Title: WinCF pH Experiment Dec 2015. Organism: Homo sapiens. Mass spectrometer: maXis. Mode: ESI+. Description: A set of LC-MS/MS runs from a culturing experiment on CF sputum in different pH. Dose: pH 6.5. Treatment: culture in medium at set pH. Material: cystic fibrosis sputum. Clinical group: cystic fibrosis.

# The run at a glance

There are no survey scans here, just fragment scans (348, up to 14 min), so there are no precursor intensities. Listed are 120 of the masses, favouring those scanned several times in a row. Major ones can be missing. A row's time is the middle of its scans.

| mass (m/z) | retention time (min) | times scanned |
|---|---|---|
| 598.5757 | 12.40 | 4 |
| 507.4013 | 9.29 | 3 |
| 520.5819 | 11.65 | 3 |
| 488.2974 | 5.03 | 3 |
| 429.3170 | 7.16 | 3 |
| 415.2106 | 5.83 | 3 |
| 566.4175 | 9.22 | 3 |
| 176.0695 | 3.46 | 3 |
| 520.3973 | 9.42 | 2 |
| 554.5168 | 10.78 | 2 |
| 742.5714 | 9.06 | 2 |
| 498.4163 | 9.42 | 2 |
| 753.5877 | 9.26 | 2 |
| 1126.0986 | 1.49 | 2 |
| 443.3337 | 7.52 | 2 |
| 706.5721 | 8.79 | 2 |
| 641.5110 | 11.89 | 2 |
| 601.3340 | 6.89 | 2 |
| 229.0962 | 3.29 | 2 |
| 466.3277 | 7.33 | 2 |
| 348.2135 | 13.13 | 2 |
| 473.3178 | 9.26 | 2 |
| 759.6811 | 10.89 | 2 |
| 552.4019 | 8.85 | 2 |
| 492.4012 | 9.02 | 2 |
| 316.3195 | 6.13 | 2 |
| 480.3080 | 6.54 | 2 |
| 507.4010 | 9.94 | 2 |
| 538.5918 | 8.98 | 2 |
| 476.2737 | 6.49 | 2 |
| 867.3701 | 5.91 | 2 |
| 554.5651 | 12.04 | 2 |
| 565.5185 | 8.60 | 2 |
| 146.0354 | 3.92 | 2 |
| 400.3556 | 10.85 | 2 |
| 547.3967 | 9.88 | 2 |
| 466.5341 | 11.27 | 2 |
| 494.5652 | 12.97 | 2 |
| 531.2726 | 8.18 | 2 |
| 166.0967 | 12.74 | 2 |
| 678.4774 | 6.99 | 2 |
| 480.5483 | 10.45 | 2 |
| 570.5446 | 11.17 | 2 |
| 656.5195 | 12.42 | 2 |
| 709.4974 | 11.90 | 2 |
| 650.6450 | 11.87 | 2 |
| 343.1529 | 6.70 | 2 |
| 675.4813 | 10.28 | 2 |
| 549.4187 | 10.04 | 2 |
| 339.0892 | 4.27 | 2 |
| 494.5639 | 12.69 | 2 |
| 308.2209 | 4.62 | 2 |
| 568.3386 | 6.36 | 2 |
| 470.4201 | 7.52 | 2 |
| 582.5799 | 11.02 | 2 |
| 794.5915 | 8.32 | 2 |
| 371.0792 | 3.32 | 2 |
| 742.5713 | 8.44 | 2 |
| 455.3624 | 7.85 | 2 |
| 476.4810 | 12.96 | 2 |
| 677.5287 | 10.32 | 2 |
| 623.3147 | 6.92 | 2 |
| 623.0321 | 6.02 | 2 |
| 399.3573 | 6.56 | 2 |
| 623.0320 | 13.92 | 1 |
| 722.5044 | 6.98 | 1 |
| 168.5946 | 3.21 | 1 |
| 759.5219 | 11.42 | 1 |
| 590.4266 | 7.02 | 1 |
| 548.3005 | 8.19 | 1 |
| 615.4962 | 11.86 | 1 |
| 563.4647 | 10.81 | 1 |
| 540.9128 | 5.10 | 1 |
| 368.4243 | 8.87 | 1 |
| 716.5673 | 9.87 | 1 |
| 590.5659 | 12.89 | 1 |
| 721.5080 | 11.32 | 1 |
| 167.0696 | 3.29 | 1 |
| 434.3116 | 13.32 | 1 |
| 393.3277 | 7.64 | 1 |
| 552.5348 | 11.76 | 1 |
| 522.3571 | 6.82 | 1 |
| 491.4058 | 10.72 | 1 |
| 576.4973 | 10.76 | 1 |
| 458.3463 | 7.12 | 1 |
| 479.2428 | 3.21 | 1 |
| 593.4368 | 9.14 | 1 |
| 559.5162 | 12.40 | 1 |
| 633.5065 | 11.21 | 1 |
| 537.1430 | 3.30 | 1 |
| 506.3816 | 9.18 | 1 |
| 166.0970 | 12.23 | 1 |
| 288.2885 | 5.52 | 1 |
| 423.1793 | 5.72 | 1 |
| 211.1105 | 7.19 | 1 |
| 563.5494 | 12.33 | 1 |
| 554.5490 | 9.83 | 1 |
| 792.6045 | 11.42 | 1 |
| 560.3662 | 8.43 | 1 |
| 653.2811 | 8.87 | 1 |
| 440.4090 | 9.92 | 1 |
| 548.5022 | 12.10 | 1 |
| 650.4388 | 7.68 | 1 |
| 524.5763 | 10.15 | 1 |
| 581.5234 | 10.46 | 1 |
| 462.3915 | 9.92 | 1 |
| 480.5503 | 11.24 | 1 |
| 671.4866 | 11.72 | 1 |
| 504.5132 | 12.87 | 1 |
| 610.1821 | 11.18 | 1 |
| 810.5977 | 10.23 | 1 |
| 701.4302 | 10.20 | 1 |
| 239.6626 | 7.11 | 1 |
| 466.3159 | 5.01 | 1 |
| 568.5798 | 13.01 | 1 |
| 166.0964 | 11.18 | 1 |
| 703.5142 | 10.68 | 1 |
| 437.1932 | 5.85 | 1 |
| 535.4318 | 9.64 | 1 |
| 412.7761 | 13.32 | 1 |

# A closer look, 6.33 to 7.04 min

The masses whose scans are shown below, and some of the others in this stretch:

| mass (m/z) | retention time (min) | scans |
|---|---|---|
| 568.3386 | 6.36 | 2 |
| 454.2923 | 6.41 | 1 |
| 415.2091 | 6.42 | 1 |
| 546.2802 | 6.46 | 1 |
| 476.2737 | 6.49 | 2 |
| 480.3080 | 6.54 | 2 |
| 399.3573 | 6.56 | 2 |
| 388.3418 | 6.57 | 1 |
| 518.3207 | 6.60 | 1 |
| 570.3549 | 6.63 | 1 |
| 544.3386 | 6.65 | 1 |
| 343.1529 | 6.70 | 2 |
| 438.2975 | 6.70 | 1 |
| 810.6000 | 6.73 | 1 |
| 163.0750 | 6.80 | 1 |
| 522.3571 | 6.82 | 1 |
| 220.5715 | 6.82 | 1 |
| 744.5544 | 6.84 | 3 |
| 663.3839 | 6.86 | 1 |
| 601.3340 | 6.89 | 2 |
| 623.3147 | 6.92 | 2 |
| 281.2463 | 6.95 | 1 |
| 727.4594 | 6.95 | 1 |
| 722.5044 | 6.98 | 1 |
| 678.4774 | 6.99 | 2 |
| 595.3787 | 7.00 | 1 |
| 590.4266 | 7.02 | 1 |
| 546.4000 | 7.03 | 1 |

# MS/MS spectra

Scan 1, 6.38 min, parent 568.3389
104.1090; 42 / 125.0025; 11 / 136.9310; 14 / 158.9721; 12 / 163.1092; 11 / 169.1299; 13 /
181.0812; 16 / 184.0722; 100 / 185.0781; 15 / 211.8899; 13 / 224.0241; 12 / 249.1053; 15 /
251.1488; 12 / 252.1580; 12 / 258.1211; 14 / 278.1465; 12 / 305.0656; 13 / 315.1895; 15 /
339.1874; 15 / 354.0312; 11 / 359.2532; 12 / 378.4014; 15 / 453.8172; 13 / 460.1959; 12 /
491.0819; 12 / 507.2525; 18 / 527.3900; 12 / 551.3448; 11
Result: A weak lead: LPC 22:6, C30H50NO7P, [M+H]+. Much of the strong signal is not assigned to this ion.

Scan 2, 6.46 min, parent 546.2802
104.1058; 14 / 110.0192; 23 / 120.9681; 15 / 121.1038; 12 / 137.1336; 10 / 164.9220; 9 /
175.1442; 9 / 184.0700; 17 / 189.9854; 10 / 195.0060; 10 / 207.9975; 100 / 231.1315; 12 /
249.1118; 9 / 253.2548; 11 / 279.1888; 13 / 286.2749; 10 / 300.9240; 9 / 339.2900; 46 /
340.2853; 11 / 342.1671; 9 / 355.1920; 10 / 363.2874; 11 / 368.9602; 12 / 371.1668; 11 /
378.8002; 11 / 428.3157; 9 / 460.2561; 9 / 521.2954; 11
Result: Ion formula probably C26H45NO9P+. This spectrum alone may not be enough to confirm it. Estimated probability 0.74.
Assigned peaks: 104.1058 = C5H14NO+; 120.9681 = C2H2O4P+; 249.1118 = C14H17O4+; 286.2749 = C17H36NO2+; 339.2900 = C21H39O3+; 340.2853 = C20H38NO3+; 342.1671 = C13H29NO7P+; 363.2874 = C23H39O3+

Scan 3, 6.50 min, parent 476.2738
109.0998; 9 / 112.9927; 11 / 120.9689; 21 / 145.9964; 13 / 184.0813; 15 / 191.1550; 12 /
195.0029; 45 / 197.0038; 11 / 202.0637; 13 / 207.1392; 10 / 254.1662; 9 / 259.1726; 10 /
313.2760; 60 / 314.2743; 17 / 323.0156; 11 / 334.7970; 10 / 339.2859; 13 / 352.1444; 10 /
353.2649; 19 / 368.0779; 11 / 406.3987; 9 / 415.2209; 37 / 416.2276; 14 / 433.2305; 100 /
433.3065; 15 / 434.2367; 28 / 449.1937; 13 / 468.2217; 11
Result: Probably LPE 16:0, C21H44NO7P, as [M+Na]+. Estimated probability 0.82.
Assigned peaks: 109.0998 = C8H13+; 120.9689 = C2H2O4P+; 145.9964 = C2H6NNaO3P+; 195.0029 = C3H9NaO6P+; 339.2859 = C19H40NaO3+; 353.2649 = C19H38NaO4+; 415.2209 = C19H37NaO6P+ loss of C2H7NO; 433.2305 = C19H39NaO7P+ loss of C2H5N

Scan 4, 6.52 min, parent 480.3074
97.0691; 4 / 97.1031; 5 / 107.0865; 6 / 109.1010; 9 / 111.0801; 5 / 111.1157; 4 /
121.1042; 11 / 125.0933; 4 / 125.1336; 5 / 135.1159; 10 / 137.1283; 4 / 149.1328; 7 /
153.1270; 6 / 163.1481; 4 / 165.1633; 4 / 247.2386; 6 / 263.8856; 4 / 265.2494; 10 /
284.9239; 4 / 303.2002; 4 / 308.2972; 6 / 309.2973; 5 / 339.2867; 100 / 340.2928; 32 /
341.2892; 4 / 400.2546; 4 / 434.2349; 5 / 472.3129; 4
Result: [M+H]+ of LPE 18:1, C23H46NO7P (rule-based lipid annotation). Double-bond position and branching are not determined.
Assigned peaks: 109.1010 = C8H13+; 111.0801 = C7H11O+; 111.1157 = C8H15+; 135.1159 = C10H15+; 149.1328 = C11H17+; 153.1270 = C10H17O+; 163.1481 = C12H19+; 165.1633 = C12H21+; 339.2867 = C21H39O3+

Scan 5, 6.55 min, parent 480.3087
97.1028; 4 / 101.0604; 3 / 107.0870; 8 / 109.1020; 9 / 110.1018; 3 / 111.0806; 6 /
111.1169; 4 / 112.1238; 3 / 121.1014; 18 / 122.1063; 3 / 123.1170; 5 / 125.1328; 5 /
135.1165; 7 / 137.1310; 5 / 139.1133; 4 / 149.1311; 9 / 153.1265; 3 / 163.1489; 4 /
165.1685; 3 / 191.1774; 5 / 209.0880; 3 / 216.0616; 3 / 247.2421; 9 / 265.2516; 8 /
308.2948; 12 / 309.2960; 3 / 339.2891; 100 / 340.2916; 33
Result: A weak lead: LPE 18:1, C23H46NO7P, [M+H]+. Estimated probability 0.58.
Assigned peaks: 111.0806 = C7H11O+; 111.1169 = C8H15+; 121.1014 = C9H13+; 123.1170 = C9H15+; 125.1328 = C9H17+; 135.1165 = C10H15+; 137.1310 = C10H17+; 149.1311 = C11H17+; 191.1774 = C14H23+; 247.2421 = C18H31+; 265.2516 = C18H33O+; 308.2948 = C20H38NO+; 339.2891 = C21H39O3+

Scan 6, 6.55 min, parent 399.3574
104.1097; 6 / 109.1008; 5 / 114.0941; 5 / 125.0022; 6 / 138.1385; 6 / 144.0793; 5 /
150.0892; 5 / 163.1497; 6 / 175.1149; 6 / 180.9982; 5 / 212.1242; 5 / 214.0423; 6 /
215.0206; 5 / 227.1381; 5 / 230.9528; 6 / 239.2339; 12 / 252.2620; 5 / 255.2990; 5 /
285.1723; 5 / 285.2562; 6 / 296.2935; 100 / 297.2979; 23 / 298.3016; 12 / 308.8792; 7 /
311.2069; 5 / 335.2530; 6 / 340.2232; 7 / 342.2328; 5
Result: C23H47N2O3+; most likely C23H46N2O3 as [M+H]+. No structure assigned. Estimated probability 0.89.
Ranked candidates for C23H46N2O3 [M+H]+: 0.47 pendecamaine, CCCCCCCCCCCCCCCC(=O)NCCC[N+](C)(C)CC(=O)[O-]; 0.53 something else
Assigned peaks: 109.1008 = C8H13+; 144.0793 = C10H10N+; 285.2562 = C21H33+; 296.2935 = C19H38NO+

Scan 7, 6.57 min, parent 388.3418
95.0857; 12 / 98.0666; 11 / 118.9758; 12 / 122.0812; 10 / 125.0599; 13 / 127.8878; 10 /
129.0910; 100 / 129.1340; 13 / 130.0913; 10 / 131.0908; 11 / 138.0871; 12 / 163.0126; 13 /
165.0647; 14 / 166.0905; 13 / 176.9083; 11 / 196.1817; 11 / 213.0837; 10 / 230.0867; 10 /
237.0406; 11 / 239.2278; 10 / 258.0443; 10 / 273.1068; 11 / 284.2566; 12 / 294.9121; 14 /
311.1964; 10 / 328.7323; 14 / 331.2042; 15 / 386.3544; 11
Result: Ion formula probably C22H46NO4+. A better scan would help confirm this. Much of the strong signal is not assigned to this ion.

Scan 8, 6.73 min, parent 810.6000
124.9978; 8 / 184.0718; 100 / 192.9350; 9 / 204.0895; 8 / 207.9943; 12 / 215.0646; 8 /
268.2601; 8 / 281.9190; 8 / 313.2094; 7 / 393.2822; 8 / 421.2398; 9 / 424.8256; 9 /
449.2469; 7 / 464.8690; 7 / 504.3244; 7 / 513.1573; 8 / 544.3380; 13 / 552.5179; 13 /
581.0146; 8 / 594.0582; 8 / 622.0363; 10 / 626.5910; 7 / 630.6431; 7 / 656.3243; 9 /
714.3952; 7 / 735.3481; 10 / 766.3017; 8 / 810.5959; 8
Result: phosphatidylcholine; PC 38:4; C46H84NO8P; [M+H]+.
Assigned peaks: 184.0718 = C5H15NO4P+; 544.3380 = C28H51NO7P+; 810.5959 = C46H85NO8P+ precursor

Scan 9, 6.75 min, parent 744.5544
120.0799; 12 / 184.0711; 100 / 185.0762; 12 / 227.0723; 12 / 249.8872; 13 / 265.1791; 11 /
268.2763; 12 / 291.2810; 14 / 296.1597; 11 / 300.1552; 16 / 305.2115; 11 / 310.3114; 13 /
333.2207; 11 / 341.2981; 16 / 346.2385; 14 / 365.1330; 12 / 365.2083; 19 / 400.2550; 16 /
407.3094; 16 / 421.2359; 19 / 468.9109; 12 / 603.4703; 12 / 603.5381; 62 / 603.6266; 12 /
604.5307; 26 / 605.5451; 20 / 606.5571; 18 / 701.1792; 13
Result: Neutral losses: C2H8NO4P to 603.5381. Low-mass fragments fit 120.0799 C8H10N+.

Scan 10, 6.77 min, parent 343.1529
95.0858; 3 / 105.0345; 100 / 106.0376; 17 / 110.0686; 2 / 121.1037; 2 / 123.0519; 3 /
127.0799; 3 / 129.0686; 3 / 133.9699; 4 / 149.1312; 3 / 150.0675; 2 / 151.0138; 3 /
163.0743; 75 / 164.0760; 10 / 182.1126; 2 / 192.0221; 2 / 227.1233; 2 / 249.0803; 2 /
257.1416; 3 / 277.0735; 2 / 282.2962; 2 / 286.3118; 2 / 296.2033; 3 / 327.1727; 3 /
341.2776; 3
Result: Ion formula probably C20H23O5+. A better scan would help confirm this.

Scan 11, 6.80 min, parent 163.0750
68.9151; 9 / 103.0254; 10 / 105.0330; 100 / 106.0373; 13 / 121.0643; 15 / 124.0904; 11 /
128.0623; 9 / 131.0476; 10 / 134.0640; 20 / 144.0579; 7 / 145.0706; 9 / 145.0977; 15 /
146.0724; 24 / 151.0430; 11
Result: C10H11O2+; most likely C10H10O2 as [M+H]+. No structure assigned. Estimated probability 0.90.
Ranked candidates for C10H10O2 [M+H]+: 0.36 Benzoylacetone, CC(=O)CC(=O)c1ccccc1; 0.12 Allyl benzoate, C=CCOC(=O)c1ccccc1; 0.08 1-(7-methoxycyclohepta-1,3,4,6-tetraen-1-yl)ethanone, COC1=CC=C=CC=C1C(C)=O; 0.44 something else
Assigned peaks: 105.0330 = C7H5O+ loss of C3H6O; 121.0643 = C8H9O+ loss of C2H2O; 131.0476 = C9H7O+ loss of CH4O; 146.0724 = C10H10O+•

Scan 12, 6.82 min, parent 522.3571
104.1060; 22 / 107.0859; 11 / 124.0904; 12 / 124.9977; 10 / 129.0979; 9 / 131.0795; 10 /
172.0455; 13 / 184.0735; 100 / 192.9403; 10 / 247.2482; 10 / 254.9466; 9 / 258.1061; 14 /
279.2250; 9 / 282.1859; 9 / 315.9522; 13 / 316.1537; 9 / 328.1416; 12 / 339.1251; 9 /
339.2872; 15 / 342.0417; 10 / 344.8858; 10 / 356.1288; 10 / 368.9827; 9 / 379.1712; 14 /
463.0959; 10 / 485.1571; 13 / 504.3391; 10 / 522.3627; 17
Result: Low-mass fragments fit 107.0859 C8H11+, 104.1060 C5H14NO+.

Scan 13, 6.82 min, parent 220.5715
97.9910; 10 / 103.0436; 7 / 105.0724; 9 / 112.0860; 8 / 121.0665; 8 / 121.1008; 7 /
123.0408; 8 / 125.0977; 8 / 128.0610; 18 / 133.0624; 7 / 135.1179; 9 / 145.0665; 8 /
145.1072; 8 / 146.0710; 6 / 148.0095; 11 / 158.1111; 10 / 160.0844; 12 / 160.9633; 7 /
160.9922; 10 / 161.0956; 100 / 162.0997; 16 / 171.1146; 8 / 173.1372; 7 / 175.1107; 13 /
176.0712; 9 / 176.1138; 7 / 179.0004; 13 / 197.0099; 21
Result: No confident match or formula.

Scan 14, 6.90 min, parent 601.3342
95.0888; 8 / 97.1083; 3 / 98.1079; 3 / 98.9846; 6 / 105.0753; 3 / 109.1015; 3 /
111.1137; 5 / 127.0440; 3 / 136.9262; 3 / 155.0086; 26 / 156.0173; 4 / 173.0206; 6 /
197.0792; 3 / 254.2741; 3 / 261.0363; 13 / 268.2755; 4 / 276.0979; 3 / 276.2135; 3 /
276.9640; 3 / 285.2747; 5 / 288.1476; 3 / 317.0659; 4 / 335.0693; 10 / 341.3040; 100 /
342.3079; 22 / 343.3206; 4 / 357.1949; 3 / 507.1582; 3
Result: Probably LPI 18:0, C27H53O12P, as [M+H]+. Estimated probability 0.73.
Assigned peaks: 98.9846 = H4O4P+; 155.0086 = C3H8O5P+; 173.0206 = C3H10O6P+; 261.0363 = C6H14O9P+; 341.3040 = C21H41O3+; 343.3206 = C21H43O3+

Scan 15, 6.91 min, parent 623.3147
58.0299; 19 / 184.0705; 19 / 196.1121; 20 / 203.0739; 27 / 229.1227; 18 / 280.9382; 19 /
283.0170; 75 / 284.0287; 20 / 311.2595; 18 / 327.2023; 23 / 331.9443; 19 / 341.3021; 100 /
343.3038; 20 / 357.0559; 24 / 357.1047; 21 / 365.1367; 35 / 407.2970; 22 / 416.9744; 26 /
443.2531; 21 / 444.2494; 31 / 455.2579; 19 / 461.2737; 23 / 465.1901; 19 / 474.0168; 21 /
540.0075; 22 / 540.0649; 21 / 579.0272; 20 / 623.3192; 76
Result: Elutes with scan 14, and the two masses fit one molecule, C27H53O12P, as [M+H]+ there and [M+Na]+ here. Probably LPI 18:0, C27H53O12P, as [M+Na]+. Another ion of the same compound would help confirm this. Estimated probability 0.72.
Assigned peaks: 229.1227 = C15H17O2+; 283.0170 = C6H13NaO9P+; 327.2023 = C14H31O8+; 341.3021 = C21H41O3+; 365.1367 = C15H26O8P+; 407.2970 = C21H43O7+; 443.2531 = C21H41NaO6P+; 455.2579 = C22H40NaO8+; 623.3192 = C27H53NaO12P+ precursor

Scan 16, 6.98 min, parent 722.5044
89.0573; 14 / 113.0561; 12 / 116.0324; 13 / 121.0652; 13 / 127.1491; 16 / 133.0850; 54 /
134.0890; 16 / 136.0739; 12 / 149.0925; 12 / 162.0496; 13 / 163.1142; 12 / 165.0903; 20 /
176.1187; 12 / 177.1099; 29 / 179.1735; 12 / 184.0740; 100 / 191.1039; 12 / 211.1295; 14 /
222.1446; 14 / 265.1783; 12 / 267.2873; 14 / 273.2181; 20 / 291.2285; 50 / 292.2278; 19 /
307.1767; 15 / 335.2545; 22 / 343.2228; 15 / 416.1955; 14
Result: The ion is best explained as C41H73NO7P+.
Assigned peaks: 121.0652 = C8H9O+; 165.0903 = C10H13O2+; 265.1783 = C16H25O3+; 292.2278 = C18H30NO2+; 307.1767 = C17H25NO4+•; 335.2545 = C21H35O3+; 343.2228 = C15H36O6P+; 416.1955 = C20H33O7P+•

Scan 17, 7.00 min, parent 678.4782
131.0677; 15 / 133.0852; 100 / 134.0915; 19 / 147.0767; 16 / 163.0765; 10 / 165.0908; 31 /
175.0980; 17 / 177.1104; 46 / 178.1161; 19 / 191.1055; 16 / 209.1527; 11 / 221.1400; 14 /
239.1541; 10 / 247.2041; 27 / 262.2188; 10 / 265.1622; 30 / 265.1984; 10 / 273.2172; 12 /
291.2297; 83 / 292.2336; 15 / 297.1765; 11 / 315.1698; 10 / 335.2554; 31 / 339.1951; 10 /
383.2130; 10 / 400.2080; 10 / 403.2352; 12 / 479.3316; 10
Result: Ion formula probably C35H68NO11+. Estimated probability 0.58.
Ranked candidates for C35H64O11 [M+NH4]+: 0.43 CCCCCCCCCc1ccc(OCCOCCOCCOCCOCCOCCOCCOCCOCCOCCO)cc1; 0.57 something else
Assigned peaks: 133.0852 = C6H13O3+; 165.0908 = C10H13O2+; 175.0980 = C11H13NO+•; 177.1104 = C8H17O4+; 191.1055 = C12H15O2+; 209.1527 = C13H21O2+; 221.1400 = C13H19NO2+•; 247.2041 = C17H27O+; 265.1622 = C12H25O6+; 265.1984 = C13H29O5+; 291.2297 = C19H31O2+; 335.2554 = C21H35O3+; 339.1951 = C22H27O3+

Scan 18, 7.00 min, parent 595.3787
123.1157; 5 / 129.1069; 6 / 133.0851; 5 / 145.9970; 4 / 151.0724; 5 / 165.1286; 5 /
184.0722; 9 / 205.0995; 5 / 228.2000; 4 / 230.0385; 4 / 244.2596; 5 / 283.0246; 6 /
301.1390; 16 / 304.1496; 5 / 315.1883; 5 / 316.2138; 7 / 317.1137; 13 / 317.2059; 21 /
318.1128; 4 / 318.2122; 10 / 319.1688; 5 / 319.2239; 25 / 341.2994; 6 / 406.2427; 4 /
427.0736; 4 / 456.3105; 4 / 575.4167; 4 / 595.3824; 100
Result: Low-mass fragments fit 123.1157 C9H15+.

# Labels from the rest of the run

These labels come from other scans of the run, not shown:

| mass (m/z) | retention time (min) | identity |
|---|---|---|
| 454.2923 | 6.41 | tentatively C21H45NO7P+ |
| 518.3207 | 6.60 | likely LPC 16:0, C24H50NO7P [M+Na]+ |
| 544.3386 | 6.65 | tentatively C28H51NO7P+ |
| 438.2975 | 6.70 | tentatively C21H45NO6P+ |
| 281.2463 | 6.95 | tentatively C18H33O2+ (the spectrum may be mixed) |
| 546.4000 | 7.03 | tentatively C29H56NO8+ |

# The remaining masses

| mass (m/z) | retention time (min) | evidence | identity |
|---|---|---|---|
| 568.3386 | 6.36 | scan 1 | tentatively LPC 22:6, C30H50NO7P [M+H]+ (the spectrum may be mixed) |
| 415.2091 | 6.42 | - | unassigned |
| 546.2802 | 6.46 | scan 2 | tentatively C26H45NO9P+ |
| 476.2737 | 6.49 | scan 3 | likely LPE 16:0, C21H44NO7P [M+Na]+ |
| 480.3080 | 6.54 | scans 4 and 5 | LPE 18:1, C23H46NO7P [M+H]+ |
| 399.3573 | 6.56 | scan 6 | probably C23H46N2O3 [M+H]+ |
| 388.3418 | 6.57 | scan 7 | tentatively C22H46NO4+ (the spectrum may be mixed) |
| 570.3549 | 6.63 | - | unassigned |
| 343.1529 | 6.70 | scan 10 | tentatively C20H23O5+ |
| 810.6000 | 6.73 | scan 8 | PC 38:4, C46H84NO8P [M+H]+ |
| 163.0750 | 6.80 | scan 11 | probably C10H10O2 [M+H]+ |
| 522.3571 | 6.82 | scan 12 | unassigned |
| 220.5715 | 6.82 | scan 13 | unassigned |
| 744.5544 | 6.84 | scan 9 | unassigned |
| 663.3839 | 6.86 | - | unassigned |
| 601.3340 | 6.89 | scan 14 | likely LPI 18:0, C27H53O12P [M+H]+ |
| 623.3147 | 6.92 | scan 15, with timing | probably [M+Na]+ of the molecule that gives 601.3340 (likely LPI 18:0) |
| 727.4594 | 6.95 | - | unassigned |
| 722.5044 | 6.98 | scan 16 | C41H73NO7P+ |
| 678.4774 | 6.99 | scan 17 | tentatively C35H68NO11+ |
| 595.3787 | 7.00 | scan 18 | unassigned |
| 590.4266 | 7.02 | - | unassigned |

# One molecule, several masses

- At 6.89 min, 2 masses probably come from one molecule, likely LPI 18:0 (C27H53O12P): 601.3340 [M+H]+ and 623.3147 [M+Na]+.